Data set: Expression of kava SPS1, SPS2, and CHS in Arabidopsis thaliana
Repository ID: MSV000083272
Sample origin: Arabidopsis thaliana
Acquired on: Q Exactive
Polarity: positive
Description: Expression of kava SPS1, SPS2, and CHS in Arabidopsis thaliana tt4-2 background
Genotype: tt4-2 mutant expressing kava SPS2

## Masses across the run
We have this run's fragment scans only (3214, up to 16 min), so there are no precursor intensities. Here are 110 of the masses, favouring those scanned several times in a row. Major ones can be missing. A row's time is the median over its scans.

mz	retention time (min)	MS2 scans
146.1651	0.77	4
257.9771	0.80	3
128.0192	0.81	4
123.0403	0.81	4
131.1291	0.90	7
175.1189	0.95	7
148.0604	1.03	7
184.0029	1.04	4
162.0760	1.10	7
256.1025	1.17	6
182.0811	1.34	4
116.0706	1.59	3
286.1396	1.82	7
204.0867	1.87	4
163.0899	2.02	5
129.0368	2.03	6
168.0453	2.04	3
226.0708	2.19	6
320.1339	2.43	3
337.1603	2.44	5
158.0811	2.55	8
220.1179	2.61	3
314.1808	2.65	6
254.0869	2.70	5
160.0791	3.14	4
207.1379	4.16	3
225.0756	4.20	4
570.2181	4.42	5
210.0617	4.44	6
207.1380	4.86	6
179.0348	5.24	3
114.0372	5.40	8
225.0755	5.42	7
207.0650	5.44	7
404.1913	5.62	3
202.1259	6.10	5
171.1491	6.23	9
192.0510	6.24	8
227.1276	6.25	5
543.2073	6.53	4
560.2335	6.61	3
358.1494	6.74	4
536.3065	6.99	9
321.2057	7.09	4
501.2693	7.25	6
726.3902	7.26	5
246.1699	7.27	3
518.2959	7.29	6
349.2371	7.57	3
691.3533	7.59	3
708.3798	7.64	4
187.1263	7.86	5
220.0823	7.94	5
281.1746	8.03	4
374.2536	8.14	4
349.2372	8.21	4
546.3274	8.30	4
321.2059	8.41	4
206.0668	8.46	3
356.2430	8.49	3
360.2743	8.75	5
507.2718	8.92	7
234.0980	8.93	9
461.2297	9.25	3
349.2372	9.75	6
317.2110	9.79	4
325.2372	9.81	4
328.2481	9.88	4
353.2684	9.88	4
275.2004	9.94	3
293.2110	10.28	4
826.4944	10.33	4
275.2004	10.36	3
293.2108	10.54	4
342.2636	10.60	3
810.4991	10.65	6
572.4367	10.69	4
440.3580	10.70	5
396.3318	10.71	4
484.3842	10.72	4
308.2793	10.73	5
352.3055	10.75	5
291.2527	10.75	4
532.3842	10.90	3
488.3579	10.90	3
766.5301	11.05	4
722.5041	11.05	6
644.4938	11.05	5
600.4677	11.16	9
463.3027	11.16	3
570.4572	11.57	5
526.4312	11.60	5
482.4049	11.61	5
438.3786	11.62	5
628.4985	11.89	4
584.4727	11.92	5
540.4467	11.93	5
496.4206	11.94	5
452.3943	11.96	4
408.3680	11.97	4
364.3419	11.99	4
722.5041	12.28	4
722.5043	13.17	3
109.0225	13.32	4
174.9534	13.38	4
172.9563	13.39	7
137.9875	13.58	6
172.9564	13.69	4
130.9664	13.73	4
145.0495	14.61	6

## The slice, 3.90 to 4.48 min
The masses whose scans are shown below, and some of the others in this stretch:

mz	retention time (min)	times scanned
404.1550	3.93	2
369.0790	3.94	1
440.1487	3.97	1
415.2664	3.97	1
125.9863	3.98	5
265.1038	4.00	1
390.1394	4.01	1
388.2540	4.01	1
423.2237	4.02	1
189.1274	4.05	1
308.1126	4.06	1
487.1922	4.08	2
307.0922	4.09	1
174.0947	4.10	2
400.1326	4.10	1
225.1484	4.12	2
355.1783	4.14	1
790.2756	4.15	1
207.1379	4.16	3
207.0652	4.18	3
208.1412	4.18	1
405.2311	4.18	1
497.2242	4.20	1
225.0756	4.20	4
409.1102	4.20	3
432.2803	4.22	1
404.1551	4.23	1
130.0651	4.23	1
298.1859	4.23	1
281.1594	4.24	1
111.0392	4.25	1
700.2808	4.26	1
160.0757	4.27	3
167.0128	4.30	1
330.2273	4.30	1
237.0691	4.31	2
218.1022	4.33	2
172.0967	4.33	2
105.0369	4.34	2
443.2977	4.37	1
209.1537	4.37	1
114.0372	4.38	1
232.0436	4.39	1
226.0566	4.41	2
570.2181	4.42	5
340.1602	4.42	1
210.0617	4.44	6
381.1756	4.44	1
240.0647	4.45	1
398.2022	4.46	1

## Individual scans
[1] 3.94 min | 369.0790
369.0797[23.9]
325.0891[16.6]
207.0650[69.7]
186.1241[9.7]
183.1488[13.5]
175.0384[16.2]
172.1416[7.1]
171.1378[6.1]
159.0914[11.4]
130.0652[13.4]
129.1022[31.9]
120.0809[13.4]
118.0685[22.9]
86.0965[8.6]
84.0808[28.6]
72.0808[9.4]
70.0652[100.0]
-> Mass differences fit CO2 to 325.0891. Low-mass fragments fit 159.0914 C10H11N2+, 130.0652 C9H8N+, 129.1022 C6H13N2O+, 120.0809 C8H10N+, 86.0965 C5H12N+, 84.0808 C5H10N+, 72.0808 C4H10N+, 70.0652 C4H8N+. Possible markers: 84.0808 (lysine or pipecolate immonium), 70.0652 (proline immonium).

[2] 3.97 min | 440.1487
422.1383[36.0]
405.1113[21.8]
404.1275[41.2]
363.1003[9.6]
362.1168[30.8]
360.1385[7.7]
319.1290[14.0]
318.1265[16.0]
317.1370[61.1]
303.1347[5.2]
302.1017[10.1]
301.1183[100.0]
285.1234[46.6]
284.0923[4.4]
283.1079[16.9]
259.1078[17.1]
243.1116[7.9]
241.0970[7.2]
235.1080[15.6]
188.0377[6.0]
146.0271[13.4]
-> Likely formula C19H25N3O7S ([M+H]+, ion C19H26N3O7S+). Estimated probability 0.81.
Peak assignments:
m/z 422.1383 C19H24N3O6S+ loss of H2O
m/z 405.1113 C19H21N2O6S+ loss of H2O + NH3
m/z 404.1275 C19H22N3O5S+ loss of 2 H2O
m/z 363.1003 C17H19N2O5S+ loss of C2H7NO2
m/z 362.1168 C17H20N3O4S+ loss of C2H6O3
m/z 360.1385 C18H22N3O3S+ loss of CH4O4
m/z 319.1290 C16H19N2O5+
m/z 318.1265 C16H20N3O2S+
m/z 317.1370 C16H19N3O4+•
m/z 303.1347 C16H19N2O4+
m/z 301.1183 C16H17N2O4+
m/z 285.1234 C16H17N2O3+
m/z 284.0923 C16H14NO4+
m/z 283.1079 C16H15N2O3+
m/z 259.1078 C14H15N2O3+
m/z 241.0970 C14H13N2O2+
m/z 235.1080 C12H15N2O3+
m/z 188.0377 C7H10NO3S+
m/z 146.0271 C5H8NO2S+

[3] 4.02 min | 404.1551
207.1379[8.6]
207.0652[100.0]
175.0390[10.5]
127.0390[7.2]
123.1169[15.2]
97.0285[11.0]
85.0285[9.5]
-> [M+NH4]+ of C17H22O10; probably Sinapoylhexoside, COc1cc(C=CC(=O)OC2OC(CO)C(O)C(O)C2O)cc(OC)c1O or a near isomer. Estimated probability 0.77.
Chance of each structure for C17H22O10 [M+NH4]+:
Sinapoylhexoside, COc1cc(C=CC(=O)OC2OC(CO)C(O)C(O)C2O)cc(OC)c1O, p=0.18
COc1cc(C=CC(=O)OC2C(O)C(O)OC(CO)C2O)cc(OC)c1O, p=0.06
COc1cc(C=CC(=O)OCC2OC(O)C(O)C(O)C2O)cc(OC)c1O, p=0.04
COc1cc(C=CC(=O)OC2C(CO)OC(O)C(O)C2O)cc(OC)c1O, p=0.04
Sinapic acid O-glucoside, COc1cc(C=CC(=O)O)cc(OC)c1OC1OC(CO)C(O)C(O)C1O, p=0.04
something else, p=0.64
Peak assignments:
m/z 207.1379 C13H19O2+
m/z 207.0652 C11H11O4+
m/z 175.0390 C10H7O3+
m/z 127.0390 C6H7O3+
m/z 123.1169 C9H15+
m/z 97.0285 C5H5O2+
m/z 85.0285 C4H5O2+

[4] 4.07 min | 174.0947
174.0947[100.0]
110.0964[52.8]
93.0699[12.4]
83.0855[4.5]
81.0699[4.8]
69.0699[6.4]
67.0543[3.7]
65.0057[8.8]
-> [M+H]+ of C8H15NOS; best candidate, uncertain: Diptocarpilidine, C[S+]([O-])CCCCCCC#N. Estimated probability 0.52.
Chance of each structure for C8H15NOS [M+H]+:
Diptocarpilidine, C[S+]([O-])CCCCCCC#N, p=0.52
7-methylthioheptanonitrile oxide, CSCCCCCCC#[N+][O-], p=0.15
something else, p=0.33
Peak assignments:
m/z 174.0947 C8H16NOS+ precursor
m/z 110.0964 C7H12N+ loss of CH4OS
m/z 93.0699 C7H9+
m/z 83.0855 C6H11+ loss of C2H5NOS
m/z 81.0699 C6H9+ loss of C2H7NOS
m/z 69.0699 C5H9+
m/z 67.0543 C5H7+
m/z 65.0057 CH5OS+

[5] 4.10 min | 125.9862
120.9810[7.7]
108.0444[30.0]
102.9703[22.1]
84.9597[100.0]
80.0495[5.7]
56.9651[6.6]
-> Likely calcium adduct ion: CaC3H4NO2+. Estimated probability 0.65.

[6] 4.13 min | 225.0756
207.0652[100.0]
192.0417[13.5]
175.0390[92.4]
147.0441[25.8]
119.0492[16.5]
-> Putatively Sinapic acid (C11H12O5, [M+H]+): COc1cc(C=CC(=O)O)cc(OC)c1O Regioisomers cannot be ruled out by MS2.
Peak assignments:
m/z 207.0652 C11H11O4+ loss of H2O
m/z 192.0417 C10H8O4+•
m/z 175.0390 C10H7O3+
m/z 147.0441 C9H7O2+ coumaroyl acylium
m/z 119.0492 C8H7O+

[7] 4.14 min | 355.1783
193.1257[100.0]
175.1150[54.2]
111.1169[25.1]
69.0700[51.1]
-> Likely formula C15H30O7S ([M+H]+, ion C15H31O7S+). Estimated probability 0.81.
Chance of each structure for C15H30O7S [M+H]+:
C[S+]([O-])CCCCCCCCOC1OC(CO)C(O)C(O)C1O (in silico), p=0.18
something else, p=0.82
Peak assignments:
m/z 193.1257 C9H21O2S+
m/z 175.1150 C9H19OS+
m/z 111.1169 C8H15+
m/z 69.0700 C5H9+

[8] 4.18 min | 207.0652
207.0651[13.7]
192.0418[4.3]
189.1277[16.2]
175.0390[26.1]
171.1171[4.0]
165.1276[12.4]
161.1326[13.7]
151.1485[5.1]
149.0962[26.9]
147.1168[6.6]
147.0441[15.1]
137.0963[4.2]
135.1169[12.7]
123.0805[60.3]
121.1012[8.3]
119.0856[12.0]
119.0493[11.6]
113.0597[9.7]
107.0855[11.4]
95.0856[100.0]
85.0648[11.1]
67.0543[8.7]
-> Appears at about the same time as scan 6, and together they fit one molecule, C11H12O5, as [M+H]+ there and [M+H-H2O]+ here. So this ion is probably C11H11O4+.

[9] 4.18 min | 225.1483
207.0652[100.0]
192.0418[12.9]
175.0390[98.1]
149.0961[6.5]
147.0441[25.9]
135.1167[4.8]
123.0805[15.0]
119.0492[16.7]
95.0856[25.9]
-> Composition C13H21O3+; not identified further. This scan alone may not settle the call. Some main peaks are unassigned, so the spectrum may be mixed.

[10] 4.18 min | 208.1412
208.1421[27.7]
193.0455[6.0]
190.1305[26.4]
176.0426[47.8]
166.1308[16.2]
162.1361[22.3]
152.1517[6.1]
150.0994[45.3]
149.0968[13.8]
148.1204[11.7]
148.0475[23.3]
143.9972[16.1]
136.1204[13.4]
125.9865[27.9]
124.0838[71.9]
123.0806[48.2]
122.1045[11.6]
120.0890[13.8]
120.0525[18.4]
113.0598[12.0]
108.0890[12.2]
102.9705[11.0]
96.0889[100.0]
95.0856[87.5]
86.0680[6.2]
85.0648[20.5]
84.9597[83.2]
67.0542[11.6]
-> Composition C13H19O2+; not identified further. The selected precursor is its M+1 isotope peak.

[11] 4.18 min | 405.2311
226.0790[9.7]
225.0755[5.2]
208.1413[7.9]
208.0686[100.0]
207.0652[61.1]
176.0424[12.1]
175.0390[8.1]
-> Composition C19H34NO8+; not identified further. The selected precursor is its M+1 isotope peak.

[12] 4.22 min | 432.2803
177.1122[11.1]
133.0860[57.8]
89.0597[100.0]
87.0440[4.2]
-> Likely Nonaethylene glycol, OCCOCCOCCOCCOCCOCCOCCOCCOCCO (C18H38O10, [M+NH4]+). Estimated probability 0.87.
Chance of each structure for C18H38O10 [M+NH4]+:
Nonaethylene glycol, OCCOCCOCCOCCOCCOCCOCCOCCOCCO, p=0.87
something else, p=0.13
Peak assignments:
m/z 177.1122 C8H17O4+ from *CCOCCOCCOCCO
m/z 133.0860 C6H13O3+ from *CCOCCOCCO
m/z 89.0597 C4H9O2+ from *CCOCCO
m/z 87.0440 C4H7O2+

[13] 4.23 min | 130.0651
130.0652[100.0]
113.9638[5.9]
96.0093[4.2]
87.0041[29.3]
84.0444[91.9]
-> Ion formula probably C9H8N+.

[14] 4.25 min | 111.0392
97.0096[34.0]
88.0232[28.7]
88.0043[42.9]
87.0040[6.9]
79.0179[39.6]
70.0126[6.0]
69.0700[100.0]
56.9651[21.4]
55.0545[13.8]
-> No confident match or formula.

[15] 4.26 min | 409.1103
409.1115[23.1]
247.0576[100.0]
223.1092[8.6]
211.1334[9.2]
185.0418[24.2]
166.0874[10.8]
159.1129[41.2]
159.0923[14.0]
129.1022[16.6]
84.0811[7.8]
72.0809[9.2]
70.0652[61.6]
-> Mass differences fit C6H10O5 to 247.0576. Low-mass fragments fit 159.1129 C7H15N2O2+, 129.1022 C6H13N2O+, 84.0811 C5H10N+, 72.0809 C4H10N+, 70.0652 C4H8N+. Possible markers: 70.0652 (proline immonium).

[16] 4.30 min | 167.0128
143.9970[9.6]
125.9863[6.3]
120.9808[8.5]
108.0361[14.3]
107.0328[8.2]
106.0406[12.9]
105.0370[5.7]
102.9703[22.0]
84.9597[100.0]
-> Reads as inorganic or metal-containing ion. Estimated probability 0.80.

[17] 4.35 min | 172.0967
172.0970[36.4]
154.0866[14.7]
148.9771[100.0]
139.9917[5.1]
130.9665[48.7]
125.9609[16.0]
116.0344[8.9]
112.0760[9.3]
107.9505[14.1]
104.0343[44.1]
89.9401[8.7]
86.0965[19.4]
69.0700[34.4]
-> Composition C8H14NO3+; not identified further. May be an in-source fragment. Some main peaks are unassigned, so the spectrum may be mixed.

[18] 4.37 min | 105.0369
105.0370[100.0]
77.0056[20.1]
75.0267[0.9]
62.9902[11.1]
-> Likely formula C4H8OS ([M+H]+, ion C4H9OS+). Estimated probability 0.89.
Chance of each structure for C4H8OS [M+H]+:
tetrahydrothiophene 1-oxide, O=S1CCCC1, p=0.38
something else, p=0.62
Peak assignments:
m/z 105.0370 C4H9OS+ precursor
m/z 77.0056 C2H5OS+ loss of C2H4
m/z 75.0267 C3H7S+ loss of CH2O
m/z 62.9902 CH3OS+ loss of C3H6

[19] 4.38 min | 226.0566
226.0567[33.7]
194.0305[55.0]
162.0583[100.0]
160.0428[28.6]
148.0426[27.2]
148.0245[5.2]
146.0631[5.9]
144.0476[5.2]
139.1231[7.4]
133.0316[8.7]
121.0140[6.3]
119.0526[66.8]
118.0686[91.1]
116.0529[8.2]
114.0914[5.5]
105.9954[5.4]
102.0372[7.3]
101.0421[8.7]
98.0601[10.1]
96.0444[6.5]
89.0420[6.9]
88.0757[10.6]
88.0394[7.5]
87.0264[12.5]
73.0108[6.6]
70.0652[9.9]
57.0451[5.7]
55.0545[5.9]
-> Likely formula C7H15NO3S2 ([M+H]+, ion C7H16NO3S2+). Estimated probability 0.87.
Peak assignments:
m/z 226.0567 C7H16NO3S2+ precursor
m/z 194.0305 C6H12NO2S2+ loss of CH4O
m/z 162.0583 C6H12NO2S+ loss of CH4OS
m/z 160.0428 C6H10NO2S+
m/z 148.0426 C5H10NO2S+ loss of C2H6OS
m/z 148.0245 C5H10NS2+ loss of C2H6O3
m/z 146.0631 C6H12NOS+ loss of CH4O2S
m/z 144.0476 C6H10NOS+
m/z 133.0316 C5H9O2S+ loss of C2H7NOS
m/z 121.0140 C4H9S2+
m/z 119.0526 C5H11OS+
m/z 118.0686 C5H12NS+
m/z 116.0529 C5H10NS+
m/z 114.0914 C6H12NO+
m/z 105.9954 C2H4NO2S+
m/z 102.0372 C4H8NS+
m/z 101.0421 C5H9S+
m/z 98.0601 C5H8NO+
m/z 96.0444 C5H6NO+
m/z 89.0420 C4H9S+
m/z 88.0757 C4H10NO+
m/z 88.0394 C3H6NO2+
m/z 87.0264 C4H7S+
m/z 73.0108 C3H5S+
m/z 70.0652 C4H8N+
m/z 55.0545 C4H7+

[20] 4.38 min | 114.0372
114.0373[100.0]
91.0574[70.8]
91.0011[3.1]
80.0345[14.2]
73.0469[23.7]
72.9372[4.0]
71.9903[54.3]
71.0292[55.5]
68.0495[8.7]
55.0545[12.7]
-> Composition C5H8NS+; not identified further. May be an in-source fragment.

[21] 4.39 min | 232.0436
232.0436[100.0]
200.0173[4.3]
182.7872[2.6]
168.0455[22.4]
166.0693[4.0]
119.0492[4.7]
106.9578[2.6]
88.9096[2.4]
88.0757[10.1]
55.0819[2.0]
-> Likely formula C7H15NO2S2 ([M+Na]+, ion C7H15NNaO2S2+). Another ion of the same compound would help confirm this. Estimated probability 0.89.
Peak assignments:
m/z 232.0436 C7H15NNaO2S2+ precursor
m/z 200.0173 C6H11NNaOS2+ loss of CH4O
m/z 168.0455 C6H11NNaOS+ loss of CH4OS
m/z 88.0757 C4H10NO+

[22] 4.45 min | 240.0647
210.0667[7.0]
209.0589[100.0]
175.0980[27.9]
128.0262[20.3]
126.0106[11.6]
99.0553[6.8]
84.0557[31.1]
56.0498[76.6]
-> Composition C9H11ClN5O+; not identified further. Estimated probability 1.00.
Peak assignments:
m/z 175.0980 C9H11N4+ loss of ClNO
m/z 128.0262 C6H7ClN+
m/z 126.0106 C6H5ClN+
m/z 99.0553 C4H7N2O+
m/z 84.0557 C3H6N3+
m/z 56.0498 C3H6N+

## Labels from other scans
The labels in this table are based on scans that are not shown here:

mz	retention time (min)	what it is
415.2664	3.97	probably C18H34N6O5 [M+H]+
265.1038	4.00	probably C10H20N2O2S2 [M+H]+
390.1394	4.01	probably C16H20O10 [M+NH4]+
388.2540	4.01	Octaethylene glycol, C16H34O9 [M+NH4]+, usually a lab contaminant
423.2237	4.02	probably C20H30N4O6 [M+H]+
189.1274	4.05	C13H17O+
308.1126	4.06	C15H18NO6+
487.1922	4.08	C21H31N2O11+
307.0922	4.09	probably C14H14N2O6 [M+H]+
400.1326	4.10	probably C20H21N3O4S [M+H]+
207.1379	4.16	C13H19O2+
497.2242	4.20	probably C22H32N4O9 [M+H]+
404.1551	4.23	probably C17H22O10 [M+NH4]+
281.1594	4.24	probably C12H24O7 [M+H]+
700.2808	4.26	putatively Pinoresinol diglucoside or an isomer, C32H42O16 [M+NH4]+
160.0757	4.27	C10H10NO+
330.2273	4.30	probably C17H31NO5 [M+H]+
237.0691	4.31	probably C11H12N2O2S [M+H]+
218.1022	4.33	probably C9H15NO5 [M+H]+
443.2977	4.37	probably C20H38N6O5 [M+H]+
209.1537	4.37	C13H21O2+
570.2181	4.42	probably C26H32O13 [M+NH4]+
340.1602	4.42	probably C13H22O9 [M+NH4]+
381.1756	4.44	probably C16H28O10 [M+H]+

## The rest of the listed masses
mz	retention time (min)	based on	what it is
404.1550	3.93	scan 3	likely Sinapoylhexoside or an isomer, C17H22O10 [M+NH4]+
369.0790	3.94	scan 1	unknown
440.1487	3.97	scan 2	probably C19H25N3O7S [M+H]+
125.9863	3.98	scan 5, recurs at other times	probably a calcium adduct ion (perhaps background, or a peak's tail)
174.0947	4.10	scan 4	tentatively Diptocarpilidine, C8H15NOS [M+H]+
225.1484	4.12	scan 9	probably C13H21O3+ (the spectrum may be mixed)
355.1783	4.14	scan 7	probably C15H30O7S [M+H]+
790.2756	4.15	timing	probably [2M+NH4]+ of the molecule that gives 404.1551 (C17H22O10)
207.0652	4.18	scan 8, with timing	probably [M+H-H2O]+ of the molecule that gives 225.0756 (putatively Sinapic acid)
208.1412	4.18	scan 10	perhaps an isotope peak of C13H19O2+
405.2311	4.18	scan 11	perhaps an isotope peak of C19H34NO8+
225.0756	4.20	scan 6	putatively Sinapic acid, C11H12O5 [M+H]+
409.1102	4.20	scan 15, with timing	probably [M+Na]+ of the molecule that gives 404.1551 (C17H22O10)
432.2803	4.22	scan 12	likely Nonaethylene glycol, C18H38O10 [M+NH4]+, usually a lab contaminant
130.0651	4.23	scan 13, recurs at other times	tentatively C9H8N+ (perhaps background, or a peak's tail)
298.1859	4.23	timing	probably [M+NH4]+ of the molecule that gives 281.1594 (C12H24O7)
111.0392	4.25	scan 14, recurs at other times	unknown (perhaps background, or a peak's tail)
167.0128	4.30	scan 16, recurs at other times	probably an inorganic or metal-containing ion (perhaps background, or a peak's tail)
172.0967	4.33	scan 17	probably C8H14NO3+ (the spectrum may be mixed)
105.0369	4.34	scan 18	probably C4H8OS [M+H]+
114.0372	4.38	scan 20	probably C5H8NS+
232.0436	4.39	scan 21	probably C7H15NO2S2 [M+Na]+
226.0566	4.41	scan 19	probably C7H15NO3S2 [M+H]+
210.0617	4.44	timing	probably [M+H]+ of the molecule that gives 232.0436 (C7H15NO2S2)
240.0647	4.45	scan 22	C9H11ClN5O+
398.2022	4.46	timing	probably [M+NH4]+ of the molecule that gives 381.1756 (C16H28O10)

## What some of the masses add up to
- At 4.20 min, 2 masses probably come from one molecule, putatively Sinapic acid (C11H12O5): 225.0756 [M+H]+ and 207.0652 [M+H-H2O]+.
- At 4.23 min, 3 masses probably come from one molecule, C17H22O10: 404.1551 [M+NH4]+, 409.1102 [M+Na]+ and 790.2756 [2M+NH4]+.
- At 4.24 min, 2 masses probably come from one molecule, C12H24O7: 281.1594 [M+H]+ and 298.1859 [M+NH4]+.
- At 4.39 min, 2 masses probably come from one molecule, C7H15NO2S2: 232.0436 [M+Na]+ and 210.0617 [M+H]+.
- At 4.44 min, 2 masses probably come from one molecule, C16H28O10: 381.1756 [M+H]+ and 398.2022 [M+NH4]+.